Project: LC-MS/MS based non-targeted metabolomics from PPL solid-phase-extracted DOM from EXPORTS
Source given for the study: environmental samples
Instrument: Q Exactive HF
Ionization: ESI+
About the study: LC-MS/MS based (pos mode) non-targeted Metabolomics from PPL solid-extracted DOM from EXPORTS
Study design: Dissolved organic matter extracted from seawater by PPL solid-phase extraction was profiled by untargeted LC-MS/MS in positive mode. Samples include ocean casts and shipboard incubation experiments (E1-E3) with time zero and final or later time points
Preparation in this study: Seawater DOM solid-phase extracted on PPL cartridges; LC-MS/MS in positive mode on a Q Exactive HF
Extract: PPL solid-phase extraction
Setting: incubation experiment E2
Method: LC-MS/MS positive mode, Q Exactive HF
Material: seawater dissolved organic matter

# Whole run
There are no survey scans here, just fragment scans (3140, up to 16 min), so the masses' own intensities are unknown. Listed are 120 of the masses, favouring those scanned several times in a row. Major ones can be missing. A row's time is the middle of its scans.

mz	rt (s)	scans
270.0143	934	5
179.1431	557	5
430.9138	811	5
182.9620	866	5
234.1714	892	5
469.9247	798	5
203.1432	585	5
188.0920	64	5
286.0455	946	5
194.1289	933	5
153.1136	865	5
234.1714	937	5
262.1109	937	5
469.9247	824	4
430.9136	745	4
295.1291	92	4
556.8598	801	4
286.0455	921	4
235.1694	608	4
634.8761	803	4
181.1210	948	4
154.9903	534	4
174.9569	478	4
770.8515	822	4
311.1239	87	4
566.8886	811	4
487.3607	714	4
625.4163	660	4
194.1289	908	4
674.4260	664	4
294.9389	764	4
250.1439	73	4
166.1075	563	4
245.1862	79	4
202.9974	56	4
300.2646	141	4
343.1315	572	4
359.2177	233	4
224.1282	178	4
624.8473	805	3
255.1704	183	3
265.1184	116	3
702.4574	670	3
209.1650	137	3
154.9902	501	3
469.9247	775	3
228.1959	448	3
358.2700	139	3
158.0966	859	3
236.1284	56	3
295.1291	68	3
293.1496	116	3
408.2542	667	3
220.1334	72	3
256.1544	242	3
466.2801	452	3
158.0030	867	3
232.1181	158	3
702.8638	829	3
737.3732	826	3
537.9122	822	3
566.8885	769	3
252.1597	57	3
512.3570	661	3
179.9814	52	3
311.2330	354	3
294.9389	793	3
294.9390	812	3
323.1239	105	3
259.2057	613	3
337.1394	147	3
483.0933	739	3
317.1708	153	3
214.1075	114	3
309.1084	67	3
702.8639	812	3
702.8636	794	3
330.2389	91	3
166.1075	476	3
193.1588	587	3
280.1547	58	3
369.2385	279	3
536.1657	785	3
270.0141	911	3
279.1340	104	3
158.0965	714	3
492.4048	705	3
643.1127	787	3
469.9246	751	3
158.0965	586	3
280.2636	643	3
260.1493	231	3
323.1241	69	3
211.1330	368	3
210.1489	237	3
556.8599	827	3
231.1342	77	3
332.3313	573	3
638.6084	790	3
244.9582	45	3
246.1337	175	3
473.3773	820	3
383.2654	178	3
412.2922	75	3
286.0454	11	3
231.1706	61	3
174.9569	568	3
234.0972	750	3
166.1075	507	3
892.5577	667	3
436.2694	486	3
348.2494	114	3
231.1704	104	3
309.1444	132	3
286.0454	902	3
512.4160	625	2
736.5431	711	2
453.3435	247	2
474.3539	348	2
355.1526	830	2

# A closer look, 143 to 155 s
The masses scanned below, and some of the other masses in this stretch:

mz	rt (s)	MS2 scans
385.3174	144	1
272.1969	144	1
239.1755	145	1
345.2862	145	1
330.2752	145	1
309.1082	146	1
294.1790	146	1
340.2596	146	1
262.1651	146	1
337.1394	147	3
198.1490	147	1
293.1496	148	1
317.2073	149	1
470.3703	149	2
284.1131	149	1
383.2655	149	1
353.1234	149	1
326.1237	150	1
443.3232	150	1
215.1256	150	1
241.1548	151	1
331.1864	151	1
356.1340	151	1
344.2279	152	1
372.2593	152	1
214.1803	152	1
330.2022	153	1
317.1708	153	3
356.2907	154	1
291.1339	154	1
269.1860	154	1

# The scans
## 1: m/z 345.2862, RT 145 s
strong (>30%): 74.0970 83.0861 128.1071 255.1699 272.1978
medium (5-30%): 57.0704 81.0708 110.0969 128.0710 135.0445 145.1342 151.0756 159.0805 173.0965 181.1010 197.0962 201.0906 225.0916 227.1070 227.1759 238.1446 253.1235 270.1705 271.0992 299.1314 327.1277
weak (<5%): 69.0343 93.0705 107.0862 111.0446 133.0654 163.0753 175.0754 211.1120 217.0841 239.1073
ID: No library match. Formula: undetermined. Low-mass fragments fit 145.1342 C7H17N2O+, 128.1071 C7H14NO+, 128.0710 C6H10NO2+, 110.0969 C7H12N+, 83.0861 C6H11+, 74.0970 C4H12N+, 57.0704 C4H9+.

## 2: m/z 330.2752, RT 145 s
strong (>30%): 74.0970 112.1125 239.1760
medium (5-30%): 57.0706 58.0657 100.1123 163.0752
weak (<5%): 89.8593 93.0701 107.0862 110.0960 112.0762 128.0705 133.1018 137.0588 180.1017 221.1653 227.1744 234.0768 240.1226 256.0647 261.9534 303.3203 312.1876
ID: The ion is C17H36N3O3+. This ion alone may not settle the call.
Fragment ions:
  180.1017 = C10H14NO2+
  163.0752 = C10H11O2+
  133.1018 = C10H13+
  128.0705 = C6H10NO2+
  112.1125 = C7H14N+
  112.0762 = C6H10NO+
  110.0960 = C7H12N+
  107.0862 = C8H11+
  100.1123 = C6H14N+
  74.0970 = C4H12N+
  58.0657 = C3H8N+
  57.0706 = C4H9+

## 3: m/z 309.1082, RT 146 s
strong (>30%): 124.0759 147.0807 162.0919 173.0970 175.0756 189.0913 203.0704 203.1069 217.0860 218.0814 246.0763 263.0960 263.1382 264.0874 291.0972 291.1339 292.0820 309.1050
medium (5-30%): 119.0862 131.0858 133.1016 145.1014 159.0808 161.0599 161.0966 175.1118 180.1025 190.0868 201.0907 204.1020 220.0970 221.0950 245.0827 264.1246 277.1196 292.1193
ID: Ion C14H17N2O6+, likely [M+H]+ of C14H16N2O6; structure open. A better scan would help confirm this.
Fragment ions:
  292.0820 = C14H14NO6+ (NH3 lost)
  264.0874 = C13H14NO5+ (CH3NO lost)
  246.0763 = C13H12NO4+ (CH5NO2 lost)
  220.0970 = C12H14NO3+ (C2H3NO3 lost)
  218.0814 = C12H12NO3+ (C2H5NO3 lost)
  217.0860 = C13H13O3+ (CH4N2O3 lost)
  204.1020 = C12H14NO2+ (C2H3NO4 lost)
  203.1069 = C13H15O2+ (CH2N2O4 lost)
  203.0704 = C12H11O3+ (C2H6N2O3 lost)
  190.0868 = C11H12NO2+ (C3H5NO4 lost)
  189.0913 = C12H13O2+ (C2H4N2O4 lost)
  180.1025 = C10H14NO2+ (C4H3NO4 lost)
  175.1118 = C12H15O+ (C2H2N2O5 lost)
  175.0756 = C11H11O2+ (C3H6N2O4 lost)
  173.0970 = C12H13O+ (C2H4N2O5 lost)
  162.0919 = C10H12NO+ (C4H5NO5 lost)
  161.0966 = C11H13O+ (C3H4N2O5 lost)
  161.0599 = C10H9O2+ (C4H8N2O4 lost)
  159.0808 = C11H11O+ (C3H6N2O5 lost)
  147.0807 = C10H11O+ (C4H6N2O5 lost)
  145.1014 = C11H13+ (C3H4N2O6 lost)
  133.1016 = C10H13+ (C4H4N2O6 lost)
  131.0858 = C10H11+ (C4H6N2O6 lost)
  124.0759 = C7H10NO+ (C7H7NO5 lost)
  119.0862 = C9H11+ (C5H6N2O6 lost)

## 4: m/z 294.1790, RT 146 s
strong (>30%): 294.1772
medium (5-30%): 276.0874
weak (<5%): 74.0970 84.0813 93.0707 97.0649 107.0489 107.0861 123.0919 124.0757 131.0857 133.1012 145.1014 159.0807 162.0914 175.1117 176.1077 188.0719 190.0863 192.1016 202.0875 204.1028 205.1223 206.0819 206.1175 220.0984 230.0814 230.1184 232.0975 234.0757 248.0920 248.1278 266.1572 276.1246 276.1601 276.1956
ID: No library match. Formula: undetermined. Low-mass fragments fit 124.0757 C7H10NO+, 123.0919 C7H11N2+, 107.0861 C8H11+, 97.0649 C6H9O+, 84.0813 C5H10N+, 74.0970 C4H12N+.

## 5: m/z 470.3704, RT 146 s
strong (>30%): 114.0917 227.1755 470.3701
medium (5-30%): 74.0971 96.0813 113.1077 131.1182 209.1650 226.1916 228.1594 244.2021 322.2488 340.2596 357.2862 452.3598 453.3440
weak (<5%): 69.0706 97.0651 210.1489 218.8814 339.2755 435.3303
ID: The ion is C24H48N5O4+.
Fragment ions:
  470.3701 = C24H48N5O4+ precursor
  453.3440 = C24H45N4O4+ (NH3 lost)
  452.3598 = C24H46N5O3+ (H2O lost)
  357.2862 = C18H37N4O3+ (C6H11NO lost)
  244.2021 = C12H26N3O2+
  228.1594 = C12H22NO3+
  227.1755 = C12H23N2O2+
  226.1916 = C12H24N3O+
  209.1650 = C12H21N2O+
  131.1182 = C6H15N2O+
  114.0917 = C6H12NO+
  113.1077 = C6H13N2+
  96.0813 = C6H10N+
  74.0971 = C4H12N+
  69.0706 = C5H9+

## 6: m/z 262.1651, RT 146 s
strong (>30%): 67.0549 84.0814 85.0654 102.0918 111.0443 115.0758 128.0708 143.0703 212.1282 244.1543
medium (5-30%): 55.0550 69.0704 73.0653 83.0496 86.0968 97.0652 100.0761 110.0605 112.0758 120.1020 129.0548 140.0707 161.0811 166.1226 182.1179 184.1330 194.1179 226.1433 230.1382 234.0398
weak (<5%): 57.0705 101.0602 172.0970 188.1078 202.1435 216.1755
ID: Ion C12H24NO5+, likely [M+H]+ of C12H23NO5; structure open.
Fragment ions:
  244.1543 = C12H22NO4+ (H2O lost)
  212.1282 = C11H18NO3+
  202.1435 = C10H20NO3+ (C2H4O2 lost)
  194.1179 = C11H16NO2+
  184.1330 = C10H18NO2+ (C2H6O3 lost)
  182.1179 = C10H16NO2+
  172.0970 = C8H14NO3+ (C4H10O2 lost)
  166.1226 = C10H16NO+
  161.0811 = C7H13O4+ (C5H11NO lost)
  143.0703 = C7H11O3+ (C5H13NO2 lost)
  140.0707 = C7H10NO2+
  129.0548 = C6H9O3+ (C6H15NO2 lost)
  128.0708 = C6H10NO2+ (C6H14O3 lost)
  120.1020 = C5H14NO2+ (C7H10O3 lost)
  115.0758 = C6H11O2+ (C6H13NO3 lost)
  112.0758 = C6H10NO+ (C6H14O4 lost)
  111.0443 = C6H7O2+
  110.0605 = C6H8NO+
  102.0918 = C5H12NO+ (C7H12O4 lost)
  100.0761 = C5H10NO+ (C7H14O4 lost)
  97.0652 = C6H9O+ (C6H15NO4 lost)
  86.0968 = C5H12N+ (C7H12O5 lost)
  85.0654 = C5H9O+ (C7H15NO4 lost)
  84.0814 = C5H10N+ (C7H14O5 lost)
  83.0496 = C5H7O+ (C7H17NO4 lost)
  73.0653 = C4H9O+ (C8H15NO4 lost)
  69.0704 = C5H9+ (C7H15NO5 lost)
  67.0549 = C5H7+ (C7H17NO5 lost)
  57.0705 = C4H9+
  55.0550 = C4H7+

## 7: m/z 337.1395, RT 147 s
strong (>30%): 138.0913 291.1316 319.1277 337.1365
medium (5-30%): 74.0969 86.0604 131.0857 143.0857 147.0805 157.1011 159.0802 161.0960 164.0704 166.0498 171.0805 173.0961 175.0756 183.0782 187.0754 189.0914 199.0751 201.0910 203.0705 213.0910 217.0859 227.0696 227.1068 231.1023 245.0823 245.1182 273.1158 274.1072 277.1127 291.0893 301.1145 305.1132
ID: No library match. Formula: undetermined. Mass differences fit CH4O to 305.1132. Low-mass fragments fit 147.0805 C10H11O+, 143.0857 C11H11+, 131.0857 C10H11+, 86.0604 C4H8NO+, 74.0969 C4H12N+.

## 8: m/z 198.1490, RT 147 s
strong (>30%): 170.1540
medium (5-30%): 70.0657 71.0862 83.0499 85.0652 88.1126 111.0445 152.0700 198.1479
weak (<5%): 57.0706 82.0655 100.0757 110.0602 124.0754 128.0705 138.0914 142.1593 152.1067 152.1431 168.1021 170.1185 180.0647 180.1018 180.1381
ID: The ion is C11H20NO2+.
Fragment ions:
  198.1479 = C11H20NO2+ precursor
  170.1540 = C10H20NO+ (CO lost)
  152.1431 = C10H18N+ (CH2O2 lost)
  111.0445 = C6H7O2+ (C5H13N lost)
  110.0602 = C6H8NO+ (C5H12O lost)
  88.1126 = C5H14N+ (C6H6O2 lost)
  85.0652 = C5H9O+ (C6H11NO lost)
  83.0499 = C5H7O+ (C6H13NO lost)
  71.0862 = C5H11+ (C6H9NO2 lost)
  70.0657 = C4H8N+ (C7H12O2 lost)

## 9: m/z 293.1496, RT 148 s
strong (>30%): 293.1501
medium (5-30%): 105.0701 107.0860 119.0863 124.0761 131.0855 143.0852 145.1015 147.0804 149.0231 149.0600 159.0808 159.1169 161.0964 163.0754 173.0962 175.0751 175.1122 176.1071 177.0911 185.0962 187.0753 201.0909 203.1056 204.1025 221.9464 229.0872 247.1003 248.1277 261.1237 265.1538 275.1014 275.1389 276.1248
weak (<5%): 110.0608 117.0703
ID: Best ion formula, uncertain: C15H21N2O4+.
Fragment ions:
  293.1501 = C15H21N2O4+ precursor
  276.1248 = C15H18NO4+ (NH3 lost)
  261.1237 = C14H17N2O3+ (CH4O lost)
  229.0872 = C14H13O3+
  204.1025 = C12H14NO2+ (C3H7NO2 lost)
  201.0909 = C13H13O2+ (C2H8N2O2 lost)
  187.0753 = C12H11O2+ (C3H10N2O2 lost)
  185.0962 = C13H13O+ (C2H8N2O3 lost)
  177.0911 = C11H13O2+ (C4H8N2O2 lost)
  176.1071 = C11H14NO+ (C4H7NO3 lost)
  175.1122 = C12H15O+ (C3H6N2O3 lost)
  175.0751 = C11H11O2+ (C4H10N2O2 lost)
  173.0962 = C12H13O+ (C3H8N2O3 lost)
  163.0754 = C10H11O2+ (C5H10N2O2 lost)
  161.0964 = C11H13O+ (C4H8N2O3 lost)
  159.1169 = C12H15+ (C3H6N2O4 lost)
  159.0808 = C11H11O+ (C4H10N2O3 lost)
  149.0600 = C9H9O2+ (C6H12N2O2 lost)
  149.0231 = C8H5O3+ (C7H16N2O lost)
  147.0804 = C10H11O+ (C5H10N2O3 lost)
  145.1015 = C11H13+ (C4H8N2O4 lost)
  143.0852 = C11H11+ (C4H10N2O4 lost)
  131.0855 = C10H11+ (C5H10N2O4 lost)
  124.0761 = C7H10NO+ (C8H11NO3 lost)
  119.0863 = C9H11+ (C6H10N2O4 lost)
  117.0703 = C9H9+ (C6H12N2O4 lost)
  110.0608 = C6H8NO+ (C9H13NO3 lost)
  107.0860 = C8H11+ (C7H10N2O4 lost)
  105.0701 = C8H9+ (C7H12N2O4 lost)

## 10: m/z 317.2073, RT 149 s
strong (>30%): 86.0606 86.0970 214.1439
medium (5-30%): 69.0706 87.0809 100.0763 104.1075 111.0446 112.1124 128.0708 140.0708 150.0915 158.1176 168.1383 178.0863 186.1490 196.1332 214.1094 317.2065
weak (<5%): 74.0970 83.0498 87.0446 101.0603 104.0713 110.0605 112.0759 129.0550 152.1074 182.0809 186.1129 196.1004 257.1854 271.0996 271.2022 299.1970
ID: Ion C15H29N2O5+, likely [M+H]+ of C15H28N2O5; structure open.
Fragment ions:
  317.2065 = C15H29N2O5+ precursor
  271.2022 = C14H27N2O3+ (CH2O2 lost)
  214.1439 = C11H20NO3+ (C4H9NO2 lost)
  196.1332 = C11H18NO2+ (C4H11NO3 lost)
  186.1490 = C10H20NO2+ (C5H9NO3 lost)
  186.1129 = C9H16NO3+ (C6H13NO2 lost)
  168.1383 = C10H18NO+ (C5H11NO4 lost)
  158.1176 = C8H16NO2+ (C7H13NO3 lost)
  150.0915 = C9H12NO+
  140.0708 = C7H10NO2+ (C8H19NO3 lost)
  128.0708 = C6H10NO2+ (C9H19NO3 lost)
  112.1124 = C7H14N+
  111.0446 = C6H7O2+
  104.1075 = C5H14NO+
  100.0763 = C5H10NO+
  87.0809 = C5H11O+
  87.0446 = C4H7O2+
  86.0970 = C5H12N+
  86.0606 = C4H8NO+
  69.0706 = C5H9+

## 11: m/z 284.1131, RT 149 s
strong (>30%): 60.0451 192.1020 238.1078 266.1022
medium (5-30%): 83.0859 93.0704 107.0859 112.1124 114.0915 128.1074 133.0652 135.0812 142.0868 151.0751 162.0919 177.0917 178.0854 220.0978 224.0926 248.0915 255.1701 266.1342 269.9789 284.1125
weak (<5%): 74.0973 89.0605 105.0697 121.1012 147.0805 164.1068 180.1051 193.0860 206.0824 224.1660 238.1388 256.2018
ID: Ion C13H18NO6+, likely [M+H]+ of C13H17NO6; structure open.
Fragment ions:
  284.1125 = C13H18NO6+ precursor
  238.1078 = C12H16NO4+ (CH2O2 lost)
  224.0926 = C11H14NO4+ (C2H4O2 lost)
  220.0978 = C12H14NO3+ (CH2O2 + H2O lost)
  206.0824 = C11H12NO3+ (C2H6O3 lost)
  193.0860 = C11H13O3+ (C2H5NO3 lost)
  192.1020 = C11H14NO2+ (C2H4O4 lost)
  177.0917 = C11H13O2+ (C2H5NO4 lost)
  164.1068 = C10H14NO+ (C3H4O5 lost)
  162.0919 = C10H12NO+ (C3H6O5 lost)
  151.0751 = C9H11O2+ (C4H7NO4 lost)
  147.0805 = C10H11O+ (C3H7NO5 lost)
  142.0868 = C7H12NO2+ (C6H6O4 lost)
  135.0812 = C9H11O+ (C4H7NO5 lost)
  133.0652 = C9H9O+ (C4H9NO5 lost)
  128.1074 = C7H14NO+ (C6H4O5 lost)
  121.1012 = C9H13+ (C4H5NO6 lost)
  114.0915 = C6H12NO+ (C7H6O5 lost)
  112.1124 = C7H14N+ (C6H4O6 lost)
  107.0859 = C8H11+ (C5H7NO6 lost)
  105.0697 = C8H9+ (C5H9NO6 lost)
  93.0704 = C7H9+ (C6H9NO6 lost)
  89.0605 = C4H9O2+ (C9H9NO4 lost)
  83.0859 = C6H11+
  74.0973 = C4H12N+
  60.0451 = C2H6NO+

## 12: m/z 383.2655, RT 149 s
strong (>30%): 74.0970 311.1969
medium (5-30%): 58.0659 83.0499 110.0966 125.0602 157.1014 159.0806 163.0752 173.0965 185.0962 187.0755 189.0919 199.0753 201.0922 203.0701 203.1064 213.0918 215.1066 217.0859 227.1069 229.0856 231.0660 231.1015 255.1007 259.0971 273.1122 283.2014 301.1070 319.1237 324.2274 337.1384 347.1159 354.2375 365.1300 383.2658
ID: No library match. Formula candidates: C19H35N4O4+, score 0.18. Low-mass fragments fit 159.0806 C11H11O+, 157.1014 C12H13+, 125.0602 C7H9O2+, 110.0966 C7H12N+, 83.0499 C5H7O+, 74.0970 C4H12N+.

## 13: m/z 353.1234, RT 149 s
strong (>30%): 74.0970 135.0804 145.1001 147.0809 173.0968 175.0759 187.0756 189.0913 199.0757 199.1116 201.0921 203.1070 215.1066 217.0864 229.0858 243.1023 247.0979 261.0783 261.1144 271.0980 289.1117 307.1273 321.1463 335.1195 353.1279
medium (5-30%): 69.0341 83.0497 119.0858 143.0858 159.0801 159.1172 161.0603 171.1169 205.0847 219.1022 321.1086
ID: Ion C17H21O8+, likely [M+H]+ of C17H20O8; structure open.
Fragment ions:
  353.1279 = C17H21O8+ precursor
  271.0980 = C16H15O4+
  247.0979 = C14H15O4+ (C3H6O4 lost)
  243.1023 = C15H15O3+ (C2H6O5 lost)
  229.0858 = C14H13O3+ (C3H8O5 lost)
  219.1022 = C13H15O3+ (C4H6O5 lost)
  217.0864 = C13H13O3+ (C4H8O5 lost)
  215.1066 = C14H15O2+ (C3H6O6 lost)
  203.1070 = C13H15O2+ (C4H6O6 lost)
  201.0921 = C13H13O2+ (C4H8O6 lost)
  199.1116 = C14H15O+ (C3H6O7 lost)
  199.0757 = C13H11O2+ (C4H10O6 lost)
  189.0913 = C12H13O2+ (C5H8O6 lost)
  187.0756 = C12H11O2+ (C5H10O6 lost)
  175.0759 = C11H11O2+ (C6H10O6 lost)
  173.0968 = C12H13O+ (C5H8O7 lost)
  171.1169 = C13H15+ (C4H6O8 lost)
  161.0603 = C10H9O2+ (C7H12O6 lost)
  159.1172 = C12H15+ (C5H6O8 lost)
  159.0801 = C11H11O+ (C6H10O7 lost)
  147.0809 = C10H11O+
  143.0858 = C11H11+
  135.0804 = C9H11O+
  119.0858 = C9H11+
  83.0497 = C5H7O+
  69.0341 = C4H5O+

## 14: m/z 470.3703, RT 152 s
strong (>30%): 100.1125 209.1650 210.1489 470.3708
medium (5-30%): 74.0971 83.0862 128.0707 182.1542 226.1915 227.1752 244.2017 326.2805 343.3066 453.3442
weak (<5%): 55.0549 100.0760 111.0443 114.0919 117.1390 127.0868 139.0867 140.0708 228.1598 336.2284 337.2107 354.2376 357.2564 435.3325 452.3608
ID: Ion C24H48N5O4+, likely [M+H]+ of C24H47N5O4; structure open.
Fragment ions:
  470.3708 = C24H48N5O4+ precursor
  453.3442 = C24H45N4O4+ (NH3 lost)
  452.3608 = C24H46N5O3+ (H2O lost)
  326.2805 = C18H36N3O2+ (C6H12N2O2 lost)
  226.1915 = C12H24N3O+
  210.1489 = C12H20NO2+
  209.1650 = C12H21N2O+
  182.1542 = C11H20NO+
  128.0707 = C6H10NO2+
  111.0443 = C6H7O2+
  100.1125 = C6H14N+
  83.0862 = C6H11+
  74.0971 = C4H12N+
  55.0549 = C4H7+

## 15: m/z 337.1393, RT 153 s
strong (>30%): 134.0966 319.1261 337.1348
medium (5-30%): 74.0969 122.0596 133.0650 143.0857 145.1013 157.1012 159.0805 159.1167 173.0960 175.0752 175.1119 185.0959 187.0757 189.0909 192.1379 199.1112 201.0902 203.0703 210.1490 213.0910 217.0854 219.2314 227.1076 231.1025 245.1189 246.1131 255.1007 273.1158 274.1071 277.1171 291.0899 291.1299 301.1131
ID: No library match. Formula: undetermined. Low-mass fragments fit 145.1013 C11H13+, 143.0857 C11H11+, 134.0966 C9H12N+, 74.0969 C4H12N+.

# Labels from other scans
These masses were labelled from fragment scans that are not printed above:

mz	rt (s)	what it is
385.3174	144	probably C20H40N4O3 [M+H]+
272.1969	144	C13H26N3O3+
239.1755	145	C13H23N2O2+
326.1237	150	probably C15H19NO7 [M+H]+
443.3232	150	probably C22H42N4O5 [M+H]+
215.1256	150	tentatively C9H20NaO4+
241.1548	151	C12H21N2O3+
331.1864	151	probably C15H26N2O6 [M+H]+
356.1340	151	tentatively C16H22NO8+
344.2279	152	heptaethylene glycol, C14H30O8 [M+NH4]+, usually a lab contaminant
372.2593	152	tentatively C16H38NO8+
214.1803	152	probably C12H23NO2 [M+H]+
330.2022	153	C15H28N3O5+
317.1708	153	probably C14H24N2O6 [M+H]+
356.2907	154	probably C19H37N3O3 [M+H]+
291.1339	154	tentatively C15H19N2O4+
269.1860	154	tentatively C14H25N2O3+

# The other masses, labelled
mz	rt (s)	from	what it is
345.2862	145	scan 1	no label
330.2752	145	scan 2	probably C17H36N3O3+
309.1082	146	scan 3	probably C14H16N2O6 [M+H]+
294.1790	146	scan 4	no label
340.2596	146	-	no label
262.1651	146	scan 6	probably C12H23NO5 [M+H]+
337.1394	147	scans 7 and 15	no label
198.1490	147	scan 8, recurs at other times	C11H20NO2+ (perhaps background, or a peak's tail)
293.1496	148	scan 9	tentatively C15H21N2O4+
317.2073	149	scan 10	probably C15H28N2O5 [M+H]+
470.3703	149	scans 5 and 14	probably C24H47N5O4 [M+H]+
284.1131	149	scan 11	probably C13H17NO6 [M+H]+
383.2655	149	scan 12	no label
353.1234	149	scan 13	probably C17H20O8 [M+H]+